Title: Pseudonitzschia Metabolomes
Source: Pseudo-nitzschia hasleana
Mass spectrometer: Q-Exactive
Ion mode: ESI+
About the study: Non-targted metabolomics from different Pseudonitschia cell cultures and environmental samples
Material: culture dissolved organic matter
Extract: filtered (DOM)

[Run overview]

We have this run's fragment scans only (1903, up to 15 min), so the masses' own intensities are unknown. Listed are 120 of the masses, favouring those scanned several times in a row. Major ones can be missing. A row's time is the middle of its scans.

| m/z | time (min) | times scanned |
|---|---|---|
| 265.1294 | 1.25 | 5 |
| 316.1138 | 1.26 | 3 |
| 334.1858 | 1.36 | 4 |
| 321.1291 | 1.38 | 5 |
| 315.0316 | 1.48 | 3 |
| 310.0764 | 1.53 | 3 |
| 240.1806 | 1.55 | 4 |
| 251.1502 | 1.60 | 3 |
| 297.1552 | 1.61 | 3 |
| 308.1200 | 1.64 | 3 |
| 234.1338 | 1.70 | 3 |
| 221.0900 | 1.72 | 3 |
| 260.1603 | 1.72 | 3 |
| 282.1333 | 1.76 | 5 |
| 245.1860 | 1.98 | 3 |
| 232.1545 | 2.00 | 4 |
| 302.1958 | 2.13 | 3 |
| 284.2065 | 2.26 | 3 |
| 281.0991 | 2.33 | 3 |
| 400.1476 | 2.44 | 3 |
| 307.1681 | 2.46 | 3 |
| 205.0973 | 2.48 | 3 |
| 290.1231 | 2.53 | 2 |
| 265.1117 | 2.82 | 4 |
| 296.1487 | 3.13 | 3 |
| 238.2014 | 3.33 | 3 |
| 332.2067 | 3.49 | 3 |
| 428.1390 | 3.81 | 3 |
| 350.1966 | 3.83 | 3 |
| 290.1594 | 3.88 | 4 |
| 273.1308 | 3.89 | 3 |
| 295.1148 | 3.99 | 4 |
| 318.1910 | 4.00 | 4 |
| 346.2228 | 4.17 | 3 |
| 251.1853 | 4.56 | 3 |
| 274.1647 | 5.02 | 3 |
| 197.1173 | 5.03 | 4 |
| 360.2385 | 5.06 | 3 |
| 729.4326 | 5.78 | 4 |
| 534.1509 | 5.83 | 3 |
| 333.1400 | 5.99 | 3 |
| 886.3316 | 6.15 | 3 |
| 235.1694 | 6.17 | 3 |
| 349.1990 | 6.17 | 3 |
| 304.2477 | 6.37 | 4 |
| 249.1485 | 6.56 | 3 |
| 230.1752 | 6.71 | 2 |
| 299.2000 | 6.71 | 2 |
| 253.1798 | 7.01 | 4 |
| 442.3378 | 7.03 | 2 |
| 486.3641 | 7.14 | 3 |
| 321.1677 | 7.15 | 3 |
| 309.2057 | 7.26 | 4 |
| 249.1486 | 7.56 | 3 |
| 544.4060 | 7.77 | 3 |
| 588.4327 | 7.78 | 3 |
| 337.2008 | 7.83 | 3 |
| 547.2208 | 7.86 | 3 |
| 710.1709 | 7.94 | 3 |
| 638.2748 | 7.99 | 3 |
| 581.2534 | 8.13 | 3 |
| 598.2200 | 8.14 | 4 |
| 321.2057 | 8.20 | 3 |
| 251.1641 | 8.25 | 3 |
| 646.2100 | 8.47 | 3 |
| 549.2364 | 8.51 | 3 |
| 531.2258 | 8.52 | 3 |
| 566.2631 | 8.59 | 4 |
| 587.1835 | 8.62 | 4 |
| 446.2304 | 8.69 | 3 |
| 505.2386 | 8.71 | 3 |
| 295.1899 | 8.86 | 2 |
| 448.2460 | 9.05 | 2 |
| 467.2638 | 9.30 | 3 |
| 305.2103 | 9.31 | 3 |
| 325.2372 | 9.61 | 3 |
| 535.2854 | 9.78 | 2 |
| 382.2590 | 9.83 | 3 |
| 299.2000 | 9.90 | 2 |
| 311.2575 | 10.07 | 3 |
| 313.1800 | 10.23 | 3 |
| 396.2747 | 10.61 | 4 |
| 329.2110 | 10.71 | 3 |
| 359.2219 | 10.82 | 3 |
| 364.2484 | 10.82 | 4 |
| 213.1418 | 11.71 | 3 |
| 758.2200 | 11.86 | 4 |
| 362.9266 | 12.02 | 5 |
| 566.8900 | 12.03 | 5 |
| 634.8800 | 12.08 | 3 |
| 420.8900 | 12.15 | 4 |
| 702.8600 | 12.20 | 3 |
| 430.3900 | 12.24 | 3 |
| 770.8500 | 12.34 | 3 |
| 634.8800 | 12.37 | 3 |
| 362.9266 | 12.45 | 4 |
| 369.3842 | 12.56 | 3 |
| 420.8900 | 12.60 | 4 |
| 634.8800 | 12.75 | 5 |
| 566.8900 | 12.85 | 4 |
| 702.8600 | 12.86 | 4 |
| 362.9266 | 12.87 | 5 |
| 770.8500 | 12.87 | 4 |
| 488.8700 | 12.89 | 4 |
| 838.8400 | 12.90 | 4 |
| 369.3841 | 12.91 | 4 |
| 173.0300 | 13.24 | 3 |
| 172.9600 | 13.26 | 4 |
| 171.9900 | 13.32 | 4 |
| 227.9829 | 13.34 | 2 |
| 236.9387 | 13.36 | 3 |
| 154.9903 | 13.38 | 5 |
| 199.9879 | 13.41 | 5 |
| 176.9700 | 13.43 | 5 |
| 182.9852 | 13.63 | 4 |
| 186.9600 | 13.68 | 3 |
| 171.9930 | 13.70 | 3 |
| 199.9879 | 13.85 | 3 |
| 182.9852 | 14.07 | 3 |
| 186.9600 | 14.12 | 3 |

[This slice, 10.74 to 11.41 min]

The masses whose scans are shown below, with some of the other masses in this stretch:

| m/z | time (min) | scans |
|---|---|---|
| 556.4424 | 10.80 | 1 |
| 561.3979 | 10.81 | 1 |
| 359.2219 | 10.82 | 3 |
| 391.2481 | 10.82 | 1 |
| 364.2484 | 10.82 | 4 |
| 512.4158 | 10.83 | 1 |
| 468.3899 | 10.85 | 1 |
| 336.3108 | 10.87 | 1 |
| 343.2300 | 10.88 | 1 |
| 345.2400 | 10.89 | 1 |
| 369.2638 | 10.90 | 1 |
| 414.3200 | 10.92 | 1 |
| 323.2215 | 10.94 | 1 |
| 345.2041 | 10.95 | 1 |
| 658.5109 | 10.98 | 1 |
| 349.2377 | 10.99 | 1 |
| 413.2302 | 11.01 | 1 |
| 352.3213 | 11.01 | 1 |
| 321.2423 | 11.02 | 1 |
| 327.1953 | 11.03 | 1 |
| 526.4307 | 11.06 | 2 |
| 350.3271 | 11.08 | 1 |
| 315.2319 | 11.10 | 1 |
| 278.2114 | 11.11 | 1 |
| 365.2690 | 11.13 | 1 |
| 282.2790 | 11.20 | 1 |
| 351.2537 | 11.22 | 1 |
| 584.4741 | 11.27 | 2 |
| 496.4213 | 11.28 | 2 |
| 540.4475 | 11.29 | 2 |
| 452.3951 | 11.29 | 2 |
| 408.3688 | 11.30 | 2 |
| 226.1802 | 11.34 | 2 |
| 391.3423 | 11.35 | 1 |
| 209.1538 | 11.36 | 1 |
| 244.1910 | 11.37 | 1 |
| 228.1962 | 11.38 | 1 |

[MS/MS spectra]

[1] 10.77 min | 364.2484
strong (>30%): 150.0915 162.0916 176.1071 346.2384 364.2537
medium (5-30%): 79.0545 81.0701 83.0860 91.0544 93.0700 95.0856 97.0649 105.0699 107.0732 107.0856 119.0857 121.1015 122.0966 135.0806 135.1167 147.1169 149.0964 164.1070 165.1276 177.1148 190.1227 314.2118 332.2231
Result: Ion formula C21H34NO4+; adduct and structure open.
Peaks: 346.2384 C21H32NO3+; 332.2231 C20H30NO3+; 314.2118 C20H28NO2+; 190.1227 C12H16NO+; 176.1071 C11H14NO+; 165.1276 C11H17O+; 164.1070 C10H14NO+; 162.0916 C10H12NO+; 150.0915 C9H12NO+; 149.0964 C10H13O+; 147.1169 C11H15+; 135.1167 C10H15+; 135.0806 C9H11O+; 122.0966 C8H12N+; 121.1015 C9H13+; 119.0857 C9H11+; 107.0856 C8H11+; 105.0699 C8H9+; 97.0649 C6H9O+; 95.0856 C7H11+; 93.0700 C7H9+; 91.0544 C7H7+; 83.0860 C6H11+; 81.0701 C6H9+; 79.0545 C6H7+

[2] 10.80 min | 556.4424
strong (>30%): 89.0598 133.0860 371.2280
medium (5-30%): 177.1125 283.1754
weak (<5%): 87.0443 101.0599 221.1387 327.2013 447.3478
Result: [M+NH4]+ of C28H58O9; probably Octaethylene glycol monododecyl ether, CCCCCCCCCCCCOCCOCCOCCOCCOCCOCCOCCOCCO or a near isomer. Likely class: Organooxygen compounds.
Peaks: 371.2280 C16H35O9+; 327.2013 C14H31O8+; 283.1754 C12H27O7+; 221.1387 C10H21O5+; 177.1125 C8H17O4+; 133.0860 C6H13O3+; 89.0598 C4H9O2+; 87.0443 C4H7O2+

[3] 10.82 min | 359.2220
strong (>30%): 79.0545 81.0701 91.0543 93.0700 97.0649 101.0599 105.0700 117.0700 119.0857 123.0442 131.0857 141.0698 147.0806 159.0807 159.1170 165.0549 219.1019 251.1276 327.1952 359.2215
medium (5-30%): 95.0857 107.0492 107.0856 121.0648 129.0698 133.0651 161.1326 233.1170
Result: Ion formula C22H31O4+; adduct and structure open.
Peaks: 359.2215 precursor; 327.1952 C21H27O3+; 251.1276 C14H19O4+; 233.1170 C14H17O3+; 219.1019 C13H15O3+; 165.0549 C9H9O3+; 161.1326 C12H17+; 159.1170 C12H15+; 159.0807 C11H11O+; 147.0806 C10H11O+; 141.0698 C11H9+; 133.0651 C9H9O+; 131.0857 C10H11+; 129.0698 C10H9+; 123.0442 C7H7O2+; 121.0648 C8H9O+; 119.0857 C9H11+; 117.0700 C9H9+; 107.0856 C8H11+; 107.0492 C7H7O+; 105.0700 C8H9+; 101.0599 C5H9O2+; 97.0649 C6H9O+; 95.0857 C7H11+; 93.0700 C7H9+; 91.0543 C7H7+; 81.0701 C6H9+; 79.0545 C6H7+

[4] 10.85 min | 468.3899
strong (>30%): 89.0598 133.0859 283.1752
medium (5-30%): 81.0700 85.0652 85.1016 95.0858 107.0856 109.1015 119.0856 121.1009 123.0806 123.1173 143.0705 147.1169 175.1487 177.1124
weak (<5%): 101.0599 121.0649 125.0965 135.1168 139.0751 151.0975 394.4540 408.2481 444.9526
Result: Likely formula C24H50O7 ([M+NH4]+, ion C24H54NO7+). Likely class: Organooxygen compounds.
Peaks: 283.1752 C12H27O7+; 175.1487 C13H19+; 151.0975 C6H15O4+; 147.1169 C11H15+; 143.0705 C7H11O3+; 135.1168 C10H15+; 125.0965 C8H13O+; 123.1173 C9H15+; 123.0806 C8H11O+; 121.1009 C9H13+; 121.0649 C8H9O+; 119.0856 C9H11+; 109.1015 C8H13+; 107.0856 C8H11+; 101.0599 C5H9O2+; 95.0858 C7H11+; 85.1016 C6H13+; 85.0652 C5H9O+; 81.0700 C6H9+
Structure candidates for C24H50O7 [M+NH4]+, most likely first: Hexaethylene glycol monododecyl ether, CCCCCCCCCCCCOCCOCCOCCOCCOCCOCCO 0.38; CCCCCCCCCCC(C)OCCOCCOCCOCCOCCOCCO (in silico) 0.05; none of these 0.57

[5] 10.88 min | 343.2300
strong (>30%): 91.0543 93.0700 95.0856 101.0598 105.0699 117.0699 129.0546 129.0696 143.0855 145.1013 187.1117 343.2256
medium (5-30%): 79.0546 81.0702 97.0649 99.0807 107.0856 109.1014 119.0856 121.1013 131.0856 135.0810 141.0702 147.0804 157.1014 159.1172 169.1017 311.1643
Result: By mass alone: 143.0855 C11H11+, 141.0702 C11H9+, 135.0810 C9H11O+, 131.0856 C10H11+, 129.0696 C10H9+, 129.0546 C6H9O3+, 121.1013 C9H13+, 119.0856 C9H11+, 117.0699 C9H9+, 109.1014 C8H13+, 107.0856 C8H11+, 105.0699 C8H9+, 101.0598 C5H9O2+, 99.0807 C6H11O+, 97.0649 C6H9O+, 95.0856 C7H11+, 93.0700 C7H9+, 91.0543 C7H7+, 81.0702 C6H9+, 79.0546 C6H7+. Often a marker: 91.0543 (benzyl or tropylium); isomers are possible. Candidate ion formulas, none certain: C19H35O3S+ 0.49. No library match.

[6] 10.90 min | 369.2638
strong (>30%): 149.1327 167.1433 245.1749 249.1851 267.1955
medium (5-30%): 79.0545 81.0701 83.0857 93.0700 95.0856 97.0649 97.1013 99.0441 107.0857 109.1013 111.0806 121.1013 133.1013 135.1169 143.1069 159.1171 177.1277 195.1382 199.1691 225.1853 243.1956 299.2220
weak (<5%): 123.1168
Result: Ion formula C21H37O5+; adduct and structure open.
Peaks: 299.2220 C17H31O4+; 267.1955 C16H27O3+; 249.1851 C16H25O2+; 245.1749 C13H25O4+; 243.1956 C14H27O3+; 225.1853 C14H25O2+; 199.1691 C12H23O2+; 195.1382 C12H19O2+; 177.1277 C12H17O+; 167.1433 C11H19O+; 159.1171 C12H15+; 149.1327 C11H17+; 143.1069 C8H15O2+; 135.1169 C10H15+; 133.1013 C10H13+; 123.1168 C9H15+; 121.1013 C9H13+; 111.0806 C7H11O+; 109.1013 C8H13+; 107.0857 C8H11+; 99.0441 C5H7O2+; 97.1013 C7H13+; 97.0649 C6H9O+; 95.0856 C7H11+; 93.0700 C7H9+; 83.0857 C6H11+; 81.0701 C6H9+; 79.0545 C6H7+

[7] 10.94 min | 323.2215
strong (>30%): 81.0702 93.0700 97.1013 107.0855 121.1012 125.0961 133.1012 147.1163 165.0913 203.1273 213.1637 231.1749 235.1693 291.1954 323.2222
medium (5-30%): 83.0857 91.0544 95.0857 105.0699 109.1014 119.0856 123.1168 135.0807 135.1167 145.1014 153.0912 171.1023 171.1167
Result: Likely formula C19H30O4 ([M+H]+, ion C19H31O4+).
Peaks: 323.2222 precursor; 291.1954 C18H27O3+; 235.1693 C15H23O2+; 231.1749 C16H23O+; 213.1637 C16H21+; 203.1273 C10H19O4+; 171.1167 C13H15+; 171.1023 C9H15O3+; 165.0913 C10H13O2+; 153.0912 C9H13O2+; 147.1163 C11H15+; 145.1014 C11H13+; 135.1167 C10H15+; 135.0807 C9H11O+; 133.1012 C10H13+; 125.0961 C8H13O+; 123.1168 C9H15+; 121.1012 C9H13+; 119.0856 C9H11+; 109.1014 C8H13+; 107.0855 C8H11+; 105.0699 C8H9+; 97.1013 C7H13+; 95.0857 C7H11+; 93.0700 C7H9+; 91.0544 C7H7+; 83.0857 C6H11+; 81.0702 C6H9+

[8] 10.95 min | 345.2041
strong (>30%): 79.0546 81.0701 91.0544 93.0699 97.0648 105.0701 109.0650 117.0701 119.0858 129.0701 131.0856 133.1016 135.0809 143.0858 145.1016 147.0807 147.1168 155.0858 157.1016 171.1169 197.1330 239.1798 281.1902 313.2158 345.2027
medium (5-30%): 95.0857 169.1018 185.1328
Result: Ion formula probably C19H30NaO4+.
Peaks: 345.2027 precursor; 239.1798 C18H23+; 185.1328 C14H17+; 171.1169 C13H15+; 169.1018 C13H13+; 157.1016 C12H13+; 155.0858 C12H11+; 147.1168 C11H15+; 147.0807 C10H11O+; 145.1016 C11H13+; 143.0858 C11H11+; 135.0809 C9H11O+; 133.1016 C10H13+; 131.0856 C10H11+; 129.0701 C10H9+; 119.0858 C9H11+; 117.0701 C9H9+; 109.0650 C7H9O+; 105.0701 C8H9+; 97.0648 C6H9O+; 95.0857 C7H11+; 93.0699 C7H9+; 91.0544 C7H7+; 81.0701 C6H9+; 79.0546 C6H7+

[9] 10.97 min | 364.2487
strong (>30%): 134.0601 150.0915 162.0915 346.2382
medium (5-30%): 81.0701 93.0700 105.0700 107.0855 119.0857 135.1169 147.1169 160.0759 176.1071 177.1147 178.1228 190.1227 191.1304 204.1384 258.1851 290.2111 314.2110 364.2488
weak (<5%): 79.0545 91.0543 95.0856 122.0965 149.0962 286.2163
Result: Ion formula C21H34NO4+; adduct and structure open.
Peaks: 364.2488 precursor; 346.2382 C21H32NO3+; 314.2110 C20H28NO2+; 290.2111 C18H28NO2+; 286.2163 C19H28NO+; 258.1851 C17H24NO+; 204.1384 C13H18NO+; 190.1227 C12H16NO+; 178.1228 C11H16NO+; 176.1071 C11H14NO+; 162.0915 C10H12NO+; 160.0759 C10H10NO+; 150.0915 C9H12NO+; 147.1169 C11H15+; 135.1169 C10H15+; 134.0601 C8H8NO+; 122.0965 C8H12N+; 119.0857 C9H11+; 107.0855 C8H11+; 105.0700 C8H9+; 95.0856 C7H11+; 93.0700 C7H9+; 91.0543 C7H7+; 81.0701 C6H9+; 79.0545 C6H7+

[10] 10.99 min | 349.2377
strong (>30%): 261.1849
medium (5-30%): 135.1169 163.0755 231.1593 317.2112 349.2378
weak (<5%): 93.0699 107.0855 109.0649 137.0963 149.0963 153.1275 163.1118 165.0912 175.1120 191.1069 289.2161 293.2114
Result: Likely formula C21H32O4 ([M+H]+, ion C21H33O4+).
Peaks: 349.2378 precursor; 317.2112 C20H29O3+; 261.1849 C17H25O2+; 231.1593 C12H23O4+; 165.0912 C10H13O2+; 163.0755 C10H11O2+; 135.1169 C10H15+

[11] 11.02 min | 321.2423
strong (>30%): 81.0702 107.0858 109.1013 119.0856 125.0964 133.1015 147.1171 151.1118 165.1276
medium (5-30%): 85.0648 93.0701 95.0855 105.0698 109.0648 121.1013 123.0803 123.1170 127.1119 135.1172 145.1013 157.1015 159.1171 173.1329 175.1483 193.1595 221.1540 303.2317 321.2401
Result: Ion formula C20H33O3+; adduct and structure open.
Peaks: 321.2401 precursor; 303.2317 C20H31O2+; 221.1540 C14H21O2+; 193.1595 C13H21O+; 175.1483 C13H19+; 173.1329 C13H17+; 165.1276 C11H17O+; 159.1171 C12H15+; 157.1015 C12H13+; 151.1118 C10H15O+; 147.1171 C11H15+; 145.1013 C11H13+; 135.1172 C10H15+; 133.1015 C10H13+; 127.1119 C8H15O+; 125.0964 C8H13O+; 123.1170 C9H15+; 123.0803 C8H11O+; 121.1013 C9H13+; 119.0856 C9H11+; 109.1013 C8H13+; 109.0648 C7H9O+; 107.0858 C8H11+; 105.0698 C8H9+; 95.0855 C7H11+; 93.0701 C7H9+; 85.0648 C5H9O+; 81.0702 C6H9+

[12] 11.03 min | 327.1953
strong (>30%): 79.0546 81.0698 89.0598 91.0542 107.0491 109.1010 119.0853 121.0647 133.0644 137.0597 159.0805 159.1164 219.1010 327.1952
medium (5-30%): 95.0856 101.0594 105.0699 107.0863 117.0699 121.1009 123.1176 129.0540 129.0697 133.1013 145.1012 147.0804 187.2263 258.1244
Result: Likely formula C21H26O3 ([M+H]+, ion C21H27O3+).
Peaks: 327.1952 precursor; 258.1244 C16H18O3+•; 219.1010 C13H15O3+; 159.1164 C12H15+; 159.0805 C11H11O+; 147.0804 C10H11O+; 145.1012 C11H13+; 137.0597 C8H9O2+; 133.1013 C10H13+; 133.0644 C9H9O+; 129.0697 C10H9+; 129.0540 C6H9O3+; 123.1176 C9H15+; 121.1009 C9H13+; 121.0647 C8H9O+; 119.0853 C9H11+; 117.0699 C9H9+; 109.1010 C8H13+; 107.0863 C8H11+; 107.0491 C7H7O+; 105.0699 C8H9+; 101.0594 C5H9O2+; 95.0856 C7H11+; 91.0542 C7H7+; 81.0698 C6H9+; 79.0546 C6H7+

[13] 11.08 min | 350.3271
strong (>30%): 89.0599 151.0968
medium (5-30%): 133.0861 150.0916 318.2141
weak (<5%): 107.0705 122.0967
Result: Likely formula C19H40O4 ([M+NH4]+, ion C19H44NO4+). Likely class: Organooxygen compounds.
Peaks: 151.0968 C6H15O4+; 107.0705 C4H11O3+
Structure candidates for C19H40O4 [M+NH4]+, most likely first: 2-[2-(2-tridecoxyethoxy)ethoxy]ethanol, CCCCCCCCCCCCCOCCOCCOCCO 0.50; 2-[2-(2-tridecan-2-yloxyethoxy)ethoxy]ethanol, CCCCCCCCCCCC(C)OCCOCCOCCO 0.09; none of these 0.41

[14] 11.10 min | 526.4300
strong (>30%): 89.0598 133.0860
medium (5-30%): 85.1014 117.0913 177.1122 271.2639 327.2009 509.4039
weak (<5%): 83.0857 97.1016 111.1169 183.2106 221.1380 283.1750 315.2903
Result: Likely formula C27H56O8 ([M+NH4]+, ion C27H60NO8+). Likely class: Organooxygen compounds.
Peaks: 509.4039 C27H57O8+; 327.2009 C14H31O8+; 271.2639 C17H35O2+; 117.0913 C6H13O2+; 85.1014 C6H13+
Structure candidates for C27H56O8 [M+NH4]+, most likely first: CCCCCCCCCCCCCOCCOCCOCCOCCOCCOCCOCCO 0.19; CCCCCCCCCCCC(C)OCCOCCOCCOCCOCCOCCOCCO (in silico) 0.10; none of these 0.71

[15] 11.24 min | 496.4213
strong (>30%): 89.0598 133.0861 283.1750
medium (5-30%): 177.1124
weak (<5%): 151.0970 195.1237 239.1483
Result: Likely formula C26H54O7 ([M+NH4]+, ion C26H58NO7+). Likely class: Organooxygen compounds.
Peaks: 283.1750 C12H27O7+; 239.1483 C10H23O6+; 195.1237 C8H19O5+

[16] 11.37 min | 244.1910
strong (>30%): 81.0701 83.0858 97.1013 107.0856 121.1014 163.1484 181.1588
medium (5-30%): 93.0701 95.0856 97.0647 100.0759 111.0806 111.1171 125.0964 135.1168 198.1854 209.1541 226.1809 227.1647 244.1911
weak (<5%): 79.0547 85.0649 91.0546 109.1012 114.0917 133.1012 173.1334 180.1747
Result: Ion formula C13H26NO3+; adduct and structure open.
Peaks: 244.1911 precursor; 227.1647 C13H23O3+; 226.1809 C13H24NO2+; 209.1541 C13H21O2+; 198.1854 C12H24NO+; 181.1588 C12H21O+; 163.1484 C12H19+; 135.1168 C10H15+; 125.0964 C8H13O+; 121.1014 C9H13+; 111.1171 C8H15+; 111.0806 C7H11O+; 107.0856 C8H11+; 100.0759 C5H10NO+; 97.1013 C7H13+; 97.0647 C6H9O+; 95.0856 C7H11+; 93.0701 C7H9+; 83.0858 C6H11+; 81.0701 C6H9+

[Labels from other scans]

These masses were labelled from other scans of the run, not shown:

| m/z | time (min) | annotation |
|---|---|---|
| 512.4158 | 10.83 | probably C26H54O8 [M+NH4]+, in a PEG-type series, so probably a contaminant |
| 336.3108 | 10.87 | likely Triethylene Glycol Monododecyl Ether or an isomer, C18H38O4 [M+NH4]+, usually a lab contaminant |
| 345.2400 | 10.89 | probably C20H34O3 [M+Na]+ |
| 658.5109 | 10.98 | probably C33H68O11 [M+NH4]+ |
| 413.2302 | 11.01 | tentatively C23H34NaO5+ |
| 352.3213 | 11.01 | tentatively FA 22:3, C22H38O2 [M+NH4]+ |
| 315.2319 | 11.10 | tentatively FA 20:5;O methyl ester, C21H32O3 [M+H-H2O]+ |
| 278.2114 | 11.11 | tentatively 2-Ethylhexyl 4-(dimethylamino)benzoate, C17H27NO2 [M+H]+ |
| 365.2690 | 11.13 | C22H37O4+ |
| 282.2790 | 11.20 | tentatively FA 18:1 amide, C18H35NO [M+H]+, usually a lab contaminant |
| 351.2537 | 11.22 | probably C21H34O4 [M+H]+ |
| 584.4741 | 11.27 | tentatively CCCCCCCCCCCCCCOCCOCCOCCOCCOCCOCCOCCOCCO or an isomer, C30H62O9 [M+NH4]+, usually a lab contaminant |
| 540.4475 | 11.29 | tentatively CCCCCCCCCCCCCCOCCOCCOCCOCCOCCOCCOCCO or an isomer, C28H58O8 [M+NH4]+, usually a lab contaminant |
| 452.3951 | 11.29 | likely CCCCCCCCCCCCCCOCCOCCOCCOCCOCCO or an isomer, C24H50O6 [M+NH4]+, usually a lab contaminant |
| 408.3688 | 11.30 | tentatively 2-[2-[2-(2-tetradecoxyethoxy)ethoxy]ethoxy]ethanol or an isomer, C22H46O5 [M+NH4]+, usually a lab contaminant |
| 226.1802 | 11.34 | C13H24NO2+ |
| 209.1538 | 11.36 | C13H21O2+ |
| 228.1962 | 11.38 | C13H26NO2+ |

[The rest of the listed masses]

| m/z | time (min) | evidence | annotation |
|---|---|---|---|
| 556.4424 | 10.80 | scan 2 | likely Octaethylene glycol monododecyl ether or an isomer, C28H58O9 [M+NH4]+, usually a lab contaminant |
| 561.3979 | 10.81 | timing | probably [M+Na]+ of the molecule that gives 556.4424 (likely Octaethylene glycol monododecyl ether or an isomer), usually a lab contaminant |
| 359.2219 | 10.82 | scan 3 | C22H31O4+ |
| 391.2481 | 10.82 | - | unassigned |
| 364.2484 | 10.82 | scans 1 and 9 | C21H34NO4+ |
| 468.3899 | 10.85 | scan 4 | probably C24H50O7 [M+NH4]+, in a PEG-type series, so probably a contaminant |
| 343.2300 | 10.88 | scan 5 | unassigned |
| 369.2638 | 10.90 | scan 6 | C21H37O5+ |
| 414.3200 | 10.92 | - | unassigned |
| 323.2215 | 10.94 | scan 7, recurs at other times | probably C19H30O4 [M+H]+ (perhaps background, or a peak's tail) |
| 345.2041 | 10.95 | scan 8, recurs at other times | tentatively C19H30NaO4+ (perhaps background, or a peak's tail) |
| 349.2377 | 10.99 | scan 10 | probably C21H32O4 [M+H]+ |
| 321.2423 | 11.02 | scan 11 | C20H33O3+ |
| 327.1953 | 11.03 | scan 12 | probably C21H26O3 [M+H]+ |
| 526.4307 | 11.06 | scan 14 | probably C27H56O8 [M+NH4]+, in a PEG-type series, so probably a contaminant |
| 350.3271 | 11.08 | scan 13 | probably C19H40O4 [M+NH4]+, in a PEG-type series, so probably a contaminant |
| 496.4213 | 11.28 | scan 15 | probably C26H54O7 [M+NH4]+, in a PEG-type series, so probably a contaminant |
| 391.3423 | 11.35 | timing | probably [M+H]+ of the molecule that gives 408.3688 (C22H46O5), usually a lab contaminant |
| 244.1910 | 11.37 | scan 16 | C13H26NO3+ |

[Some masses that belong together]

- At 10.80 min, 2 masses probably come from one molecule, likely Octaethylene glycol monododecyl ether or an isomer (C28H58O9), usually a lab contaminant: 556.4424 [M+NH4]+ and 561.3979 [M+Na]+.
- At 11.30 min, 2 masses probably come from one molecule, tentatively 2-[2-[2-(2-tetradecoxyethoxy)ethoxy]ethoxy]ethanol or an isomer (C22H46O5), usually a lab contaminant: 408.3688 [M+NH4]+ and 391.3423 [M+H]+.